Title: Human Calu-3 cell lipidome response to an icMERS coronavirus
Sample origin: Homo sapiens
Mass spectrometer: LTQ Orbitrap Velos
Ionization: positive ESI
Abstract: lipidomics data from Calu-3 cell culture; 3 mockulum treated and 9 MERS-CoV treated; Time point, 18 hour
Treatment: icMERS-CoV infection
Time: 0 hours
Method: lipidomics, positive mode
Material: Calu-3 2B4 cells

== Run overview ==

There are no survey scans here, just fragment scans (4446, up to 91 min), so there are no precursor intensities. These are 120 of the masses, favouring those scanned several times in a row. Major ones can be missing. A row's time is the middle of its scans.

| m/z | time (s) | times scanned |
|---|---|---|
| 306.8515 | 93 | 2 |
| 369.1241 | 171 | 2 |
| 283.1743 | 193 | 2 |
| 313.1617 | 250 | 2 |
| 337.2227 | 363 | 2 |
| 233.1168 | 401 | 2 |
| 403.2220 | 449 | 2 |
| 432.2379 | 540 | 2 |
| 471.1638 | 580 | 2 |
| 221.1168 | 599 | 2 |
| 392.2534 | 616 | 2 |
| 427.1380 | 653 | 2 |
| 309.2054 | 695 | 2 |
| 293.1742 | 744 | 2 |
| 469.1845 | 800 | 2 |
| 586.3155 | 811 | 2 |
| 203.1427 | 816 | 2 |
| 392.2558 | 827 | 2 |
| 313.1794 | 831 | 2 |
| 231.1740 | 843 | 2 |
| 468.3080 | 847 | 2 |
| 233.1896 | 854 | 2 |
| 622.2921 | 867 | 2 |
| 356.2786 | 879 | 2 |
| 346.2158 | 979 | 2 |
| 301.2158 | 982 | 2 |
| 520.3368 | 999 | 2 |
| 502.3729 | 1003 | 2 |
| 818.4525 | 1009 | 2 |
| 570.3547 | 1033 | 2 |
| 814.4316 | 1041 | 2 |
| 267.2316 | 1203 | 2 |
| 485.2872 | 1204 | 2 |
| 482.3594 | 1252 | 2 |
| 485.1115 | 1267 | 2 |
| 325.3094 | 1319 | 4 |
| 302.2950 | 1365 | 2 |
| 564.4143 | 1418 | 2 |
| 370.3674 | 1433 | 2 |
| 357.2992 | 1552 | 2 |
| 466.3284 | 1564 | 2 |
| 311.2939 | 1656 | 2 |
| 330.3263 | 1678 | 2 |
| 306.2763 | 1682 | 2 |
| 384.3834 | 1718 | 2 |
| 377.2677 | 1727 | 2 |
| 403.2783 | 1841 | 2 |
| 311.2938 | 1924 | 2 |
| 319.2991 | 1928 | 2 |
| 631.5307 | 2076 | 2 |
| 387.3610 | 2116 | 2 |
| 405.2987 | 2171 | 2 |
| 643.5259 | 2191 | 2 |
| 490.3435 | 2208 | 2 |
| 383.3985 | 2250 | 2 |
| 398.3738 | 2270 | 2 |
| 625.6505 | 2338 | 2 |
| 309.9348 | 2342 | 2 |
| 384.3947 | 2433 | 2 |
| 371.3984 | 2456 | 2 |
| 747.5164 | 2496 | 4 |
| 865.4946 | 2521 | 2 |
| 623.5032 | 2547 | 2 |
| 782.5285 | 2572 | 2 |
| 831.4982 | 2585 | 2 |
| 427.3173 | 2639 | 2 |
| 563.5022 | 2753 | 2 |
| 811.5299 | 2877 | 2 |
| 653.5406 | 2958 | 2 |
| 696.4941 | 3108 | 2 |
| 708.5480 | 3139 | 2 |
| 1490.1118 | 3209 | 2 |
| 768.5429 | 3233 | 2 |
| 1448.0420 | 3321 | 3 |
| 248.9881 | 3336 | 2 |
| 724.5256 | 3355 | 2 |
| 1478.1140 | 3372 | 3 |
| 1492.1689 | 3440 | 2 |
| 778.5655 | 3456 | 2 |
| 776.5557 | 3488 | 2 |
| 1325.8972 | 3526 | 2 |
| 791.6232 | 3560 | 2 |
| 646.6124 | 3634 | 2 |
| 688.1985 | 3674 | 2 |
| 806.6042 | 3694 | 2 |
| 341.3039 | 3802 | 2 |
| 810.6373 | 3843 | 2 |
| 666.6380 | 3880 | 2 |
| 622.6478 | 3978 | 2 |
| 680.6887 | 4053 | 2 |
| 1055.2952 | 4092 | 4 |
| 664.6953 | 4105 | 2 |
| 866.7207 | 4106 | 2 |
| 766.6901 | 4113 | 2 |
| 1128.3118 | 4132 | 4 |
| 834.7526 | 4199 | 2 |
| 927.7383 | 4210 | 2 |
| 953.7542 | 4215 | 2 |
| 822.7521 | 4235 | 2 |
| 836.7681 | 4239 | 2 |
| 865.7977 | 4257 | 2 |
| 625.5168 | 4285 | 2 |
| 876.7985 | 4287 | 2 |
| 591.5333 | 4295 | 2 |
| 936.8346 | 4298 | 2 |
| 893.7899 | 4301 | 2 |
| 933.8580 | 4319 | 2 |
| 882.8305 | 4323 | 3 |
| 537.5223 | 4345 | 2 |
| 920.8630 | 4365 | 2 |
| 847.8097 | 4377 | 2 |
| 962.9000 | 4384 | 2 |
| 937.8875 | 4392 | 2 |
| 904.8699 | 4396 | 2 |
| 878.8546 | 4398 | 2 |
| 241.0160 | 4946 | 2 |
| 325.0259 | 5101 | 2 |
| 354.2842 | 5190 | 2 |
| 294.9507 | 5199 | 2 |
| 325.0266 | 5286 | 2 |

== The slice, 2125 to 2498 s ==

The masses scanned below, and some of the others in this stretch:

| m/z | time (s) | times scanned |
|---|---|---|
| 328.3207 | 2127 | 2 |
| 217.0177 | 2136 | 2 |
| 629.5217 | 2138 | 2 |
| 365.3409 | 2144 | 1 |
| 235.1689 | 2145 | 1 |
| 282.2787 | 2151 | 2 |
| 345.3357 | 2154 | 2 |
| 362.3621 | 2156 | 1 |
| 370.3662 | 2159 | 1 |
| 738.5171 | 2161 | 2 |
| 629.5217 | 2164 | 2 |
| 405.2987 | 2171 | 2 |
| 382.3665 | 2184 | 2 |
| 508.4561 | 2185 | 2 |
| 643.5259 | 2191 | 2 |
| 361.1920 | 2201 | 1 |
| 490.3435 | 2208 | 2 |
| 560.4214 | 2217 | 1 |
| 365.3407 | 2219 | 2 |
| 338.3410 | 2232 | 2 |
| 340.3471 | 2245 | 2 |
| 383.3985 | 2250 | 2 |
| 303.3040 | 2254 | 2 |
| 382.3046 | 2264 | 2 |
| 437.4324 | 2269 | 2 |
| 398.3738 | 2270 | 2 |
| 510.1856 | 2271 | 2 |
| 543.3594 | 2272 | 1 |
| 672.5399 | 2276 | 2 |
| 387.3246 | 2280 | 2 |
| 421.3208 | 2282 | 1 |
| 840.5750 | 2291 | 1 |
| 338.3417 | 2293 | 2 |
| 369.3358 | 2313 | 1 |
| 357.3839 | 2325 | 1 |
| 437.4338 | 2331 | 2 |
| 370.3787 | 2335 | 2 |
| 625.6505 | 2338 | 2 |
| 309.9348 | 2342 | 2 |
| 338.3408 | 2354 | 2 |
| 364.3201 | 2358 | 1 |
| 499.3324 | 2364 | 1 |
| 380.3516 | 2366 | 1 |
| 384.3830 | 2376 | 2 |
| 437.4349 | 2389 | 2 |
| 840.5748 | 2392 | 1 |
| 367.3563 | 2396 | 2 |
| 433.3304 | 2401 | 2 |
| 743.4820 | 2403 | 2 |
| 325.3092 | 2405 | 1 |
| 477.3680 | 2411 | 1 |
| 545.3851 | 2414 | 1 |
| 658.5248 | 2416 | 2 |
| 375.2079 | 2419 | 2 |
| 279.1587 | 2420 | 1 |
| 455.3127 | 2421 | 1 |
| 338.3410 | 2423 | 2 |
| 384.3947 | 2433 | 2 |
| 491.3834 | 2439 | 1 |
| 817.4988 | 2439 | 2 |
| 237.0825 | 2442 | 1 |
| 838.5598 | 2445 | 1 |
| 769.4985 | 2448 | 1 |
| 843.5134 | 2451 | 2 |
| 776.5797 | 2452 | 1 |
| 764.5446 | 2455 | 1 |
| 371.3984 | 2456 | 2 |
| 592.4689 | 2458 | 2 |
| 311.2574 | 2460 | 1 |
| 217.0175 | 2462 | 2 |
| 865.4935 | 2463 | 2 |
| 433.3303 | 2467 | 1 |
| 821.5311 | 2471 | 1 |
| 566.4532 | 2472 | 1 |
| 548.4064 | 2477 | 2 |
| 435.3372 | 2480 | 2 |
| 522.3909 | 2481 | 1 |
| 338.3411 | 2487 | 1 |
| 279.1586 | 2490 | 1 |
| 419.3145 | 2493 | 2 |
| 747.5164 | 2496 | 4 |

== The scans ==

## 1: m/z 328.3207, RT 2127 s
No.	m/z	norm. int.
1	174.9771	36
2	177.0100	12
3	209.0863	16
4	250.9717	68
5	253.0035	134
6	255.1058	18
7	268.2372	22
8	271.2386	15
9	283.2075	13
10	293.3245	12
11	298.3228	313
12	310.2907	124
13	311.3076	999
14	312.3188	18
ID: Tentative composition C20H42NO2+. Some main peaks are unassigned, so the spectrum may be mixed.

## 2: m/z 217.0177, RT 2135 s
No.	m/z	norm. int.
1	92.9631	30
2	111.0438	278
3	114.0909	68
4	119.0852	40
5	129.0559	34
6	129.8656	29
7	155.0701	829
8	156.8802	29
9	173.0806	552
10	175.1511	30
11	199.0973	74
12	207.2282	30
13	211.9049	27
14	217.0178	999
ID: By mass alone: 111.0438 C6H7O2+.

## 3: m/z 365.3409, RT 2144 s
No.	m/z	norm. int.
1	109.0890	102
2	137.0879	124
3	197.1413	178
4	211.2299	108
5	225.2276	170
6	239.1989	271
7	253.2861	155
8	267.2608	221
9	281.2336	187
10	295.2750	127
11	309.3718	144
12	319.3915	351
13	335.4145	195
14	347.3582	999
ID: Composition C24H45O2+; not identified further. A better scan would help confirm this. Some main peaks are unassigned, so the spectrum may be mixed.

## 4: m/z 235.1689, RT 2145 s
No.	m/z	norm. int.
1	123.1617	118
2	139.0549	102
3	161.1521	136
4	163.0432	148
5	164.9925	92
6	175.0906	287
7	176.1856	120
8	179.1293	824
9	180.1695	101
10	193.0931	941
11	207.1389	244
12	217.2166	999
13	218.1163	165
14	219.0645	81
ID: Tentative composition C15H23O2+. A better scan would help confirm this. Some main peaks are unassigned, so the spectrum may be mixed.

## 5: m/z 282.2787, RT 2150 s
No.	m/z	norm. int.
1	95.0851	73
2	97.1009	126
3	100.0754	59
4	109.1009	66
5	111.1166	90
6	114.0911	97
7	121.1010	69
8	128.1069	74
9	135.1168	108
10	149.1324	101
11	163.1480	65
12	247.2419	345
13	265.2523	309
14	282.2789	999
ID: A weak lead: FA 18:1 amide, C18H35NO, [M+H]+. (p = 0.61).
Fragment ions: 282.2789 precursor; 265.2523 C18H33O+ (loss of NH3); 247.2419 C18H31+ (loss of H2O + NH3); 149.1324 C11H17+; 135.1168 C10H15+; 128.1069 C7H14NO+; 121.1010 C9H13+; 114.0911 C6H12NO+; 111.1166 C8H15+; 109.1009 C8H13+; 100.0754 C5H10NO+; 97.1009 C7H13+; 95.0851 C7H11+

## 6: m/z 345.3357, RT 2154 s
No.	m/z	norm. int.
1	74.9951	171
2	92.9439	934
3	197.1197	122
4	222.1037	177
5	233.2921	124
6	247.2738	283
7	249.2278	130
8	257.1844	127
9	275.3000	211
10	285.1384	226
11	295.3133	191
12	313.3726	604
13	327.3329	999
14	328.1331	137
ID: Tentative composition C21H45O3+. Some main peaks are unassigned, so the spectrum may be mixed.

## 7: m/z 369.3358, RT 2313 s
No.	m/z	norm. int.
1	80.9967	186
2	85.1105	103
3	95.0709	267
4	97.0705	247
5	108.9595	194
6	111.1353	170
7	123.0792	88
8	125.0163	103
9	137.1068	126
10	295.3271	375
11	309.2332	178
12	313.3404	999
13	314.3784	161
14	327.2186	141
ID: Composition C23H45O3+; not identified further. A better scan would help confirm this.

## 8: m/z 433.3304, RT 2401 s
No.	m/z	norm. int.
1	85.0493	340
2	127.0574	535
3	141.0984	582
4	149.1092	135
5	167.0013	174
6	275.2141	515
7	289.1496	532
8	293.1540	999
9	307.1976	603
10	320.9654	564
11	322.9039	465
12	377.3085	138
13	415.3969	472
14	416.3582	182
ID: Tentative composition C27H45O4+. A better scan would help confirm this. Some main peaks are unassigned, so the spectrum may be mixed.

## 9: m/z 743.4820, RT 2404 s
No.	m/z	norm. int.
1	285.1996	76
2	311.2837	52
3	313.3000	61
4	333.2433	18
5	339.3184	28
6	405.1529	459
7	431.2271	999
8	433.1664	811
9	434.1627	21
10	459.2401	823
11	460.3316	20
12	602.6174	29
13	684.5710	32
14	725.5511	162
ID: Tentative composition C38H73NaO10P+. Some main peaks are unassigned, so the spectrum may be mixed.

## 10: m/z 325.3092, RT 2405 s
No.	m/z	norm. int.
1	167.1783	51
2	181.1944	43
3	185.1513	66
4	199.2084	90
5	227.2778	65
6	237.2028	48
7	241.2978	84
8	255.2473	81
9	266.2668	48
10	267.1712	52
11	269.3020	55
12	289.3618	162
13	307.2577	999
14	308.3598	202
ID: Tentative composition C21H41O2+. Another ion of the same compound would help confirm this. Some main peaks are unassigned, so the spectrum may be mixed.

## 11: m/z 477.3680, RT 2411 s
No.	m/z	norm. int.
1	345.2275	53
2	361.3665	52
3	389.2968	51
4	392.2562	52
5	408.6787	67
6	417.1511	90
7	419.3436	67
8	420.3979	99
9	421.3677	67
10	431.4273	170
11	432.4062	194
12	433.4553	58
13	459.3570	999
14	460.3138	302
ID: Tentative composition C28H49N2O4+. (p = 0.54).
Fragment ions: 459.3570 C28H47N2O3+ (loss of H2O); 421.3677 C27H49O3+ (loss of CN2O)

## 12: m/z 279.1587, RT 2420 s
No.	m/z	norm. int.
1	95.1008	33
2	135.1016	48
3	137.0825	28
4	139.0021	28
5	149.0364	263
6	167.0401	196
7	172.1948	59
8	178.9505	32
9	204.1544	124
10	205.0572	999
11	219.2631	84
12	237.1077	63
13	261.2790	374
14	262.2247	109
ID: Tentative composition C16H23O4+. A better scan would help confirm this. Some main peaks are unassigned, so the spectrum may be mixed.

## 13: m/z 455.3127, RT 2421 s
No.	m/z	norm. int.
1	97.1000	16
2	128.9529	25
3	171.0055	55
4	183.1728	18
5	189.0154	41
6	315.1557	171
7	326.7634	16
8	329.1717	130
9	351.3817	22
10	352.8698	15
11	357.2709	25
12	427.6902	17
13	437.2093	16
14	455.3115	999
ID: Tentative composition C27H44NaO4+. Another ion of the same compound would help confirm this. (p = 0.79).
Fragment ions: 455.3115 precursor; 329.1717 C18H26NaO4+; 315.1557 C17H24NaO4+; 189.0154 C8H6NaO4+

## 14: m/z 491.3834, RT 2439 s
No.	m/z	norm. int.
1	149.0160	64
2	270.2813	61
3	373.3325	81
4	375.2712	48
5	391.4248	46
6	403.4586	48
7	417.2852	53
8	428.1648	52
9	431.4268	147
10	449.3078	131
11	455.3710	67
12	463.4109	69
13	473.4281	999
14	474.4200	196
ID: Tentative composition C29H51N2O4+. A better scan would help confirm this. Some main peaks are unassigned, so the spectrum may be mixed.

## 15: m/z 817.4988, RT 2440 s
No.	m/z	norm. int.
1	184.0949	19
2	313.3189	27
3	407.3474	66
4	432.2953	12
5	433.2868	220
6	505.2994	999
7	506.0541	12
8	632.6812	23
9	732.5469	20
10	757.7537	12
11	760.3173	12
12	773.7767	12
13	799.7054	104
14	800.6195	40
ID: Tentative composition C44H75NaO10P+. A better scan would help confirm this.

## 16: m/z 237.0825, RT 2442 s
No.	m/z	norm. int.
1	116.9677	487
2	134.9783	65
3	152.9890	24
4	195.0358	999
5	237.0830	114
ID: Likely inorganic or metal-containing ion. (p = 0.93)

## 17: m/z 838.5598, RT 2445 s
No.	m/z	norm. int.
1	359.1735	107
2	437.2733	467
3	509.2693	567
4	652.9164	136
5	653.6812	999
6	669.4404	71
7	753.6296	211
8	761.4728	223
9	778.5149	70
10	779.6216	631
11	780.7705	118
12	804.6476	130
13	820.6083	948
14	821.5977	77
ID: Tentative composition C46H81NO10P+. A better scan would help confirm this. Some main peaks are unassigned, so the spectrum may be mixed.

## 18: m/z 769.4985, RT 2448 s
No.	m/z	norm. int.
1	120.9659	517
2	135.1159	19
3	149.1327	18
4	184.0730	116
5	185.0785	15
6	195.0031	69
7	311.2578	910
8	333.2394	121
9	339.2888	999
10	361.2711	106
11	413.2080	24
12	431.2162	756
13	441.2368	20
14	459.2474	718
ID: Tentative composition C40H75NaO10P+. (p = 0.69). Likely class: Glycerophospholipids.
Fragment ions: 459.2474 C21H41NaO7P+; 431.2162 C19H37NaO7P+; 361.2711 C21H38NaO3+; 339.2888 C21H39O3+; 333.2394 C19H34NaO3+; 311.2578 C19H35O3+; 195.0031 C3H9NaO6P+

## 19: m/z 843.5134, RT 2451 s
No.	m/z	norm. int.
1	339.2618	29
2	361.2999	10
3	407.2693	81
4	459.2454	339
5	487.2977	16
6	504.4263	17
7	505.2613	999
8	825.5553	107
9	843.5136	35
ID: Tentative composition C46H77NaO10P+. A better scan would help confirm this. Some main peaks are unassigned, so the spectrum may be mixed.

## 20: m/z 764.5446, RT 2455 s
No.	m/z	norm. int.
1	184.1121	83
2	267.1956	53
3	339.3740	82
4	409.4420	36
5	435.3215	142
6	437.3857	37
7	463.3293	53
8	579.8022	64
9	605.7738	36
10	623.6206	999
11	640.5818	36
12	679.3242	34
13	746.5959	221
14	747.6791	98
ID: Tentative composition C40H79NO10P+. A better scan would help confirm this. Some main peaks are unassigned, so the spectrum may be mixed.

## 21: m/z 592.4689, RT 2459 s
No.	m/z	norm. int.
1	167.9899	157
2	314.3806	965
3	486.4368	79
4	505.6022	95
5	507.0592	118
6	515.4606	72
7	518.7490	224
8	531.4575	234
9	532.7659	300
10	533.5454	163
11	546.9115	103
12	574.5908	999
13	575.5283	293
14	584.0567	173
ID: Composition C32H67NO6P+; not identified further. A better scan would help confirm this. Some main peaks are unassigned, so the spectrum may be mixed.

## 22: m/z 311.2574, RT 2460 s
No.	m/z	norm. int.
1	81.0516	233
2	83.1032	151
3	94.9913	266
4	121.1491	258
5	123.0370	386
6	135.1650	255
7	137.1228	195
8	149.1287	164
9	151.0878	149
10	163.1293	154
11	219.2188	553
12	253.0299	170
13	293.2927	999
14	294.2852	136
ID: Composition C19H35O3+; not identified further. A better scan would help confirm this.

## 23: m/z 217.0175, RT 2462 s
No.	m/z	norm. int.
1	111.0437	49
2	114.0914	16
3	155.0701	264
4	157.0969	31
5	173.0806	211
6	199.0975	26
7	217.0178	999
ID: By mass alone: 111.0437 C6H7O2+.

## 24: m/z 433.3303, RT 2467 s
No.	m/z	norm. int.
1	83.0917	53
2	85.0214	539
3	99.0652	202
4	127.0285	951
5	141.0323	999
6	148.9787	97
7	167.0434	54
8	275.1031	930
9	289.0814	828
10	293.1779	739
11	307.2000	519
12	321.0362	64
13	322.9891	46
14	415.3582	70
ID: Tentative composition C27H45O4+. A better scan would help confirm this. Some main peaks are unassigned, so the spectrum may be mixed.

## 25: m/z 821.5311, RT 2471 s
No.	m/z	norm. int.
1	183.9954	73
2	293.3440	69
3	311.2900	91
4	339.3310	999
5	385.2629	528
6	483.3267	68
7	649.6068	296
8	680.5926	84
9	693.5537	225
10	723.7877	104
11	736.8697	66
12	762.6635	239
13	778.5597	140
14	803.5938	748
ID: Tentative composition C46H78O10P+. A better scan would help confirm this. Some main peaks are unassigned, so the spectrum may be mixed.

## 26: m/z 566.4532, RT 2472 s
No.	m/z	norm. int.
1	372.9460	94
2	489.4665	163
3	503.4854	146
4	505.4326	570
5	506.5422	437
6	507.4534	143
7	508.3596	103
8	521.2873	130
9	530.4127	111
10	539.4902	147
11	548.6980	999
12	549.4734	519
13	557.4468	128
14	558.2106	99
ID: Composition C30H65NO6P+; not identified further. A better scan would help confirm this.

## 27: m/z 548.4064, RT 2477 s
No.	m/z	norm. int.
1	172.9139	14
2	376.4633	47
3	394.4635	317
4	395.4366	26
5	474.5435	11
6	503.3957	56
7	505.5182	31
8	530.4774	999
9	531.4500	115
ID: Tentative composition C29H59NO6P+. A better scan would help confirm this. Some main peaks are unassigned, so the spectrum may be mixed.

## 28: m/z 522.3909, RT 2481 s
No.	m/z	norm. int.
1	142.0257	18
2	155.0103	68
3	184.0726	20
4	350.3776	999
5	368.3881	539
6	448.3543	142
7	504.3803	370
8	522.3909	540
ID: A weak lead: LPE O-22:1, C27H56NO6P, [M+H]+. (p = 0.91).
Fragment ions: 522.3909 precursor; 504.3803 C27H55NO5P+ (loss of H2O); 448.3543 C24H51NO4P+ (loss of C3H6O2); 368.3881 C24H50NO+; 350.3776 C24H48N+; 155.0103 C3H8O5P+

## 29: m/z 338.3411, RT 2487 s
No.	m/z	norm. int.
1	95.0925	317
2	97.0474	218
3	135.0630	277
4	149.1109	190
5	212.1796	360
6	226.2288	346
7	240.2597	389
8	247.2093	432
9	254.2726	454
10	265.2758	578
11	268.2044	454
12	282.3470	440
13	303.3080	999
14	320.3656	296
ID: Tentative composition C22H44NO+. A better scan would help confirm this.

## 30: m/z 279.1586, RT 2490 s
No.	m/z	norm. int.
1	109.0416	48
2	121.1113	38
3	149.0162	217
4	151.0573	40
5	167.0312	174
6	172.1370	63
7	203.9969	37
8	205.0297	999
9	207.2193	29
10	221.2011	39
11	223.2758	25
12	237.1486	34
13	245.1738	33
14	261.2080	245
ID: Composition C16H23O4+; not identified further. A better scan would help confirm this. Some main peaks are unassigned, so the spectrum may be mixed.

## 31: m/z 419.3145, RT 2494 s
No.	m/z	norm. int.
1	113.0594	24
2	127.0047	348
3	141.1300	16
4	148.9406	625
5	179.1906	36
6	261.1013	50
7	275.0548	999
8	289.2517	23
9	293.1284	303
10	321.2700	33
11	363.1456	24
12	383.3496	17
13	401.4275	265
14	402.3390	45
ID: Tentative composition C26H43O4+. Some main peaks are unassigned, so the spectrum may be mixed.

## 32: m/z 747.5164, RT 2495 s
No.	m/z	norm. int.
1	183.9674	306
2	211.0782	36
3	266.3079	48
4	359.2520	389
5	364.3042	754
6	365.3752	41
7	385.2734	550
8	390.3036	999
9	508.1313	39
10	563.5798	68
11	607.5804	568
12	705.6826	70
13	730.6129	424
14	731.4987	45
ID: Tentative composition C40H76O10P+. Another ion of the same compound would help confirm this. Some main peaks are unassigned, so the spectrum may be mixed.

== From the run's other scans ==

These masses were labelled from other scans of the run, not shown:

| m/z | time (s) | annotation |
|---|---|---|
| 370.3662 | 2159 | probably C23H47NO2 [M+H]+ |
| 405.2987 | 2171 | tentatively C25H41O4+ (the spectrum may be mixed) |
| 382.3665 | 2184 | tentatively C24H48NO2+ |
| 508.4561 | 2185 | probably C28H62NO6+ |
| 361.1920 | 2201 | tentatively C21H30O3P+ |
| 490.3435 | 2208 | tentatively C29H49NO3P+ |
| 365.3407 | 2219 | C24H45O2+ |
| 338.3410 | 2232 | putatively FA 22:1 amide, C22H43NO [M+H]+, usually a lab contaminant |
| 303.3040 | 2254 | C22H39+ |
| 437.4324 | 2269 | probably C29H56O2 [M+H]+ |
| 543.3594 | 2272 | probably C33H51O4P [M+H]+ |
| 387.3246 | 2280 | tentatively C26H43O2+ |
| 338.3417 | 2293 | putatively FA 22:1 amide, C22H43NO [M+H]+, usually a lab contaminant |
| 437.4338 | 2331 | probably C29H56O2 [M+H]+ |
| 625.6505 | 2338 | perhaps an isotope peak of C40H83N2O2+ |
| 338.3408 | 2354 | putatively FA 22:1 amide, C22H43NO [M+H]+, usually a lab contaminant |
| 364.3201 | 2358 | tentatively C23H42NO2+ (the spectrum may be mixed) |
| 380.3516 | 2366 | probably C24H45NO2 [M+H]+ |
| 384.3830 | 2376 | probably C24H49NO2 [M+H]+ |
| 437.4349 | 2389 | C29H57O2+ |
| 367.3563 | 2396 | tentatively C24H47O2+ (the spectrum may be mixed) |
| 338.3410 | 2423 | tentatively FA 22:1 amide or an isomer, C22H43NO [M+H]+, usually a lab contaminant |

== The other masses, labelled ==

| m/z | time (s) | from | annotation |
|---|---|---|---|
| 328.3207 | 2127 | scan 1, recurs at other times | tentatively C20H42NO2+ (the spectrum may be mixed) (perhaps background, or a peak's tail) |
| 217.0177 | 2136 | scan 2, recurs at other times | not assigned (perhaps background, or a peak's tail) |
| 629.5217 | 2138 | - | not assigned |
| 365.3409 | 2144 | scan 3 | probably C24H45O2+ (the spectrum may be mixed) |
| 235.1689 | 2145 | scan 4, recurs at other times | tentatively C15H23O2+ (the spectrum may be mixed) (perhaps background, or a peak's tail) |
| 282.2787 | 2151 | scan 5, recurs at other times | tentatively FA 18:1 amide, C18H35NO [M+H]+, usually a lab contaminant (perhaps background, or a peak's tail) |
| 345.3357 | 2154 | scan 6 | tentatively C21H45O3+ (the spectrum may be mixed) |
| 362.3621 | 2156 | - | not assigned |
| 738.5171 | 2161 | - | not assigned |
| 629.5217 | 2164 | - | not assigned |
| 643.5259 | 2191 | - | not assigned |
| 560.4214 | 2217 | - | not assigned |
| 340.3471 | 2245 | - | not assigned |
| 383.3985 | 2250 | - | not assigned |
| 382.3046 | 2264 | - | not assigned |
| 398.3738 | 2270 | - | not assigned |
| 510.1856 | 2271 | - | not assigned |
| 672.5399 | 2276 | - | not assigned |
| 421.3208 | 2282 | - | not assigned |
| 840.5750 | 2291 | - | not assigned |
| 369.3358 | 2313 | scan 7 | probably C23H45O3+ |
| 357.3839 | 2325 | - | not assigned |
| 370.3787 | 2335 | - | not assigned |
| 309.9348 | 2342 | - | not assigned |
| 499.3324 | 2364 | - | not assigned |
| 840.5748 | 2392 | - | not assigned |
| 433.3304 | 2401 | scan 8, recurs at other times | tentatively C27H45O4+ (the spectrum may be mixed) (perhaps background, or a peak's tail) |
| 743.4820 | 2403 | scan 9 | tentatively C38H73NaO10P+ (the spectrum may be mixed) |
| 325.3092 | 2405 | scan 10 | tentatively C21H41O2+ (the spectrum may be mixed) |
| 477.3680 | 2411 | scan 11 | tentatively C28H49N2O4+ |
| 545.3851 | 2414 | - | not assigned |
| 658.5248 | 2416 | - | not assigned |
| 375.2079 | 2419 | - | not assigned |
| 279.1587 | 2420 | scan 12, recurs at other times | tentatively C16H23O4+ (the spectrum may be mixed) (perhaps background, or a peak's tail) |
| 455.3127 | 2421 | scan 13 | tentatively C27H44NaO4+ |
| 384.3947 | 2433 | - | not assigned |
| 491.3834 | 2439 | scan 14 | tentatively C29H51N2O4+ (the spectrum may be mixed) |
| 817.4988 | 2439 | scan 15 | tentatively C44H75NaO10P+ |
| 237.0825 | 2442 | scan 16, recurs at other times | probably an inorganic or metal-containing ion (perhaps background, or a peak's tail) |
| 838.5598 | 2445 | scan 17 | tentatively C46H81NO10P+ (the spectrum may be mixed) |
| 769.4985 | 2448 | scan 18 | tentatively C40H75NaO10P+ |
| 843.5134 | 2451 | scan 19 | tentatively C46H77NaO10P+ (the spectrum may be mixed) |
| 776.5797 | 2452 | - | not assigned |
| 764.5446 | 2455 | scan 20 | tentatively C40H79NO10P+ (the spectrum may be mixed) |
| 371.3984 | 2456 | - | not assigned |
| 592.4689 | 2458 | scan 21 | probably C32H67NO6P+ (the spectrum may be mixed) |
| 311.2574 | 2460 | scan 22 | probably C19H35O3+ |
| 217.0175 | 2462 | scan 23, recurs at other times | not assigned (perhaps background, or a peak's tail) |
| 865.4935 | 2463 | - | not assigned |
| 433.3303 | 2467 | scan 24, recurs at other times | tentatively C27H45O4+ (the spectrum may be mixed) (perhaps background, or a peak's tail) |
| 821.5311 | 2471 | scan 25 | tentatively C46H78O10P+ (the spectrum may be mixed) |
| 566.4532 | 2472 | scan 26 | probably C30H65NO6P+ |
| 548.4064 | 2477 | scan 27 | tentatively C29H59NO6P+ (the spectrum may be mixed) |
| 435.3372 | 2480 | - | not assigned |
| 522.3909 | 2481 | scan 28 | tentatively LPE O-22:1, C27H56NO6P [M+H]+ |
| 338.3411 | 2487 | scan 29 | tentatively C22H44NO+ |
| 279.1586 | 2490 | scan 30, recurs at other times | probably C16H23O4+ (the spectrum may be mixed) (perhaps background, or a peak's tail) |
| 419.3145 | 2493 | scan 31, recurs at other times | tentatively C26H43O4+ (the spectrum may be mixed) (perhaps background, or a peak's tail) |
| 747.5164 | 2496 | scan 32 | tentatively C40H76O10P+ (the spectrum may be mixed) |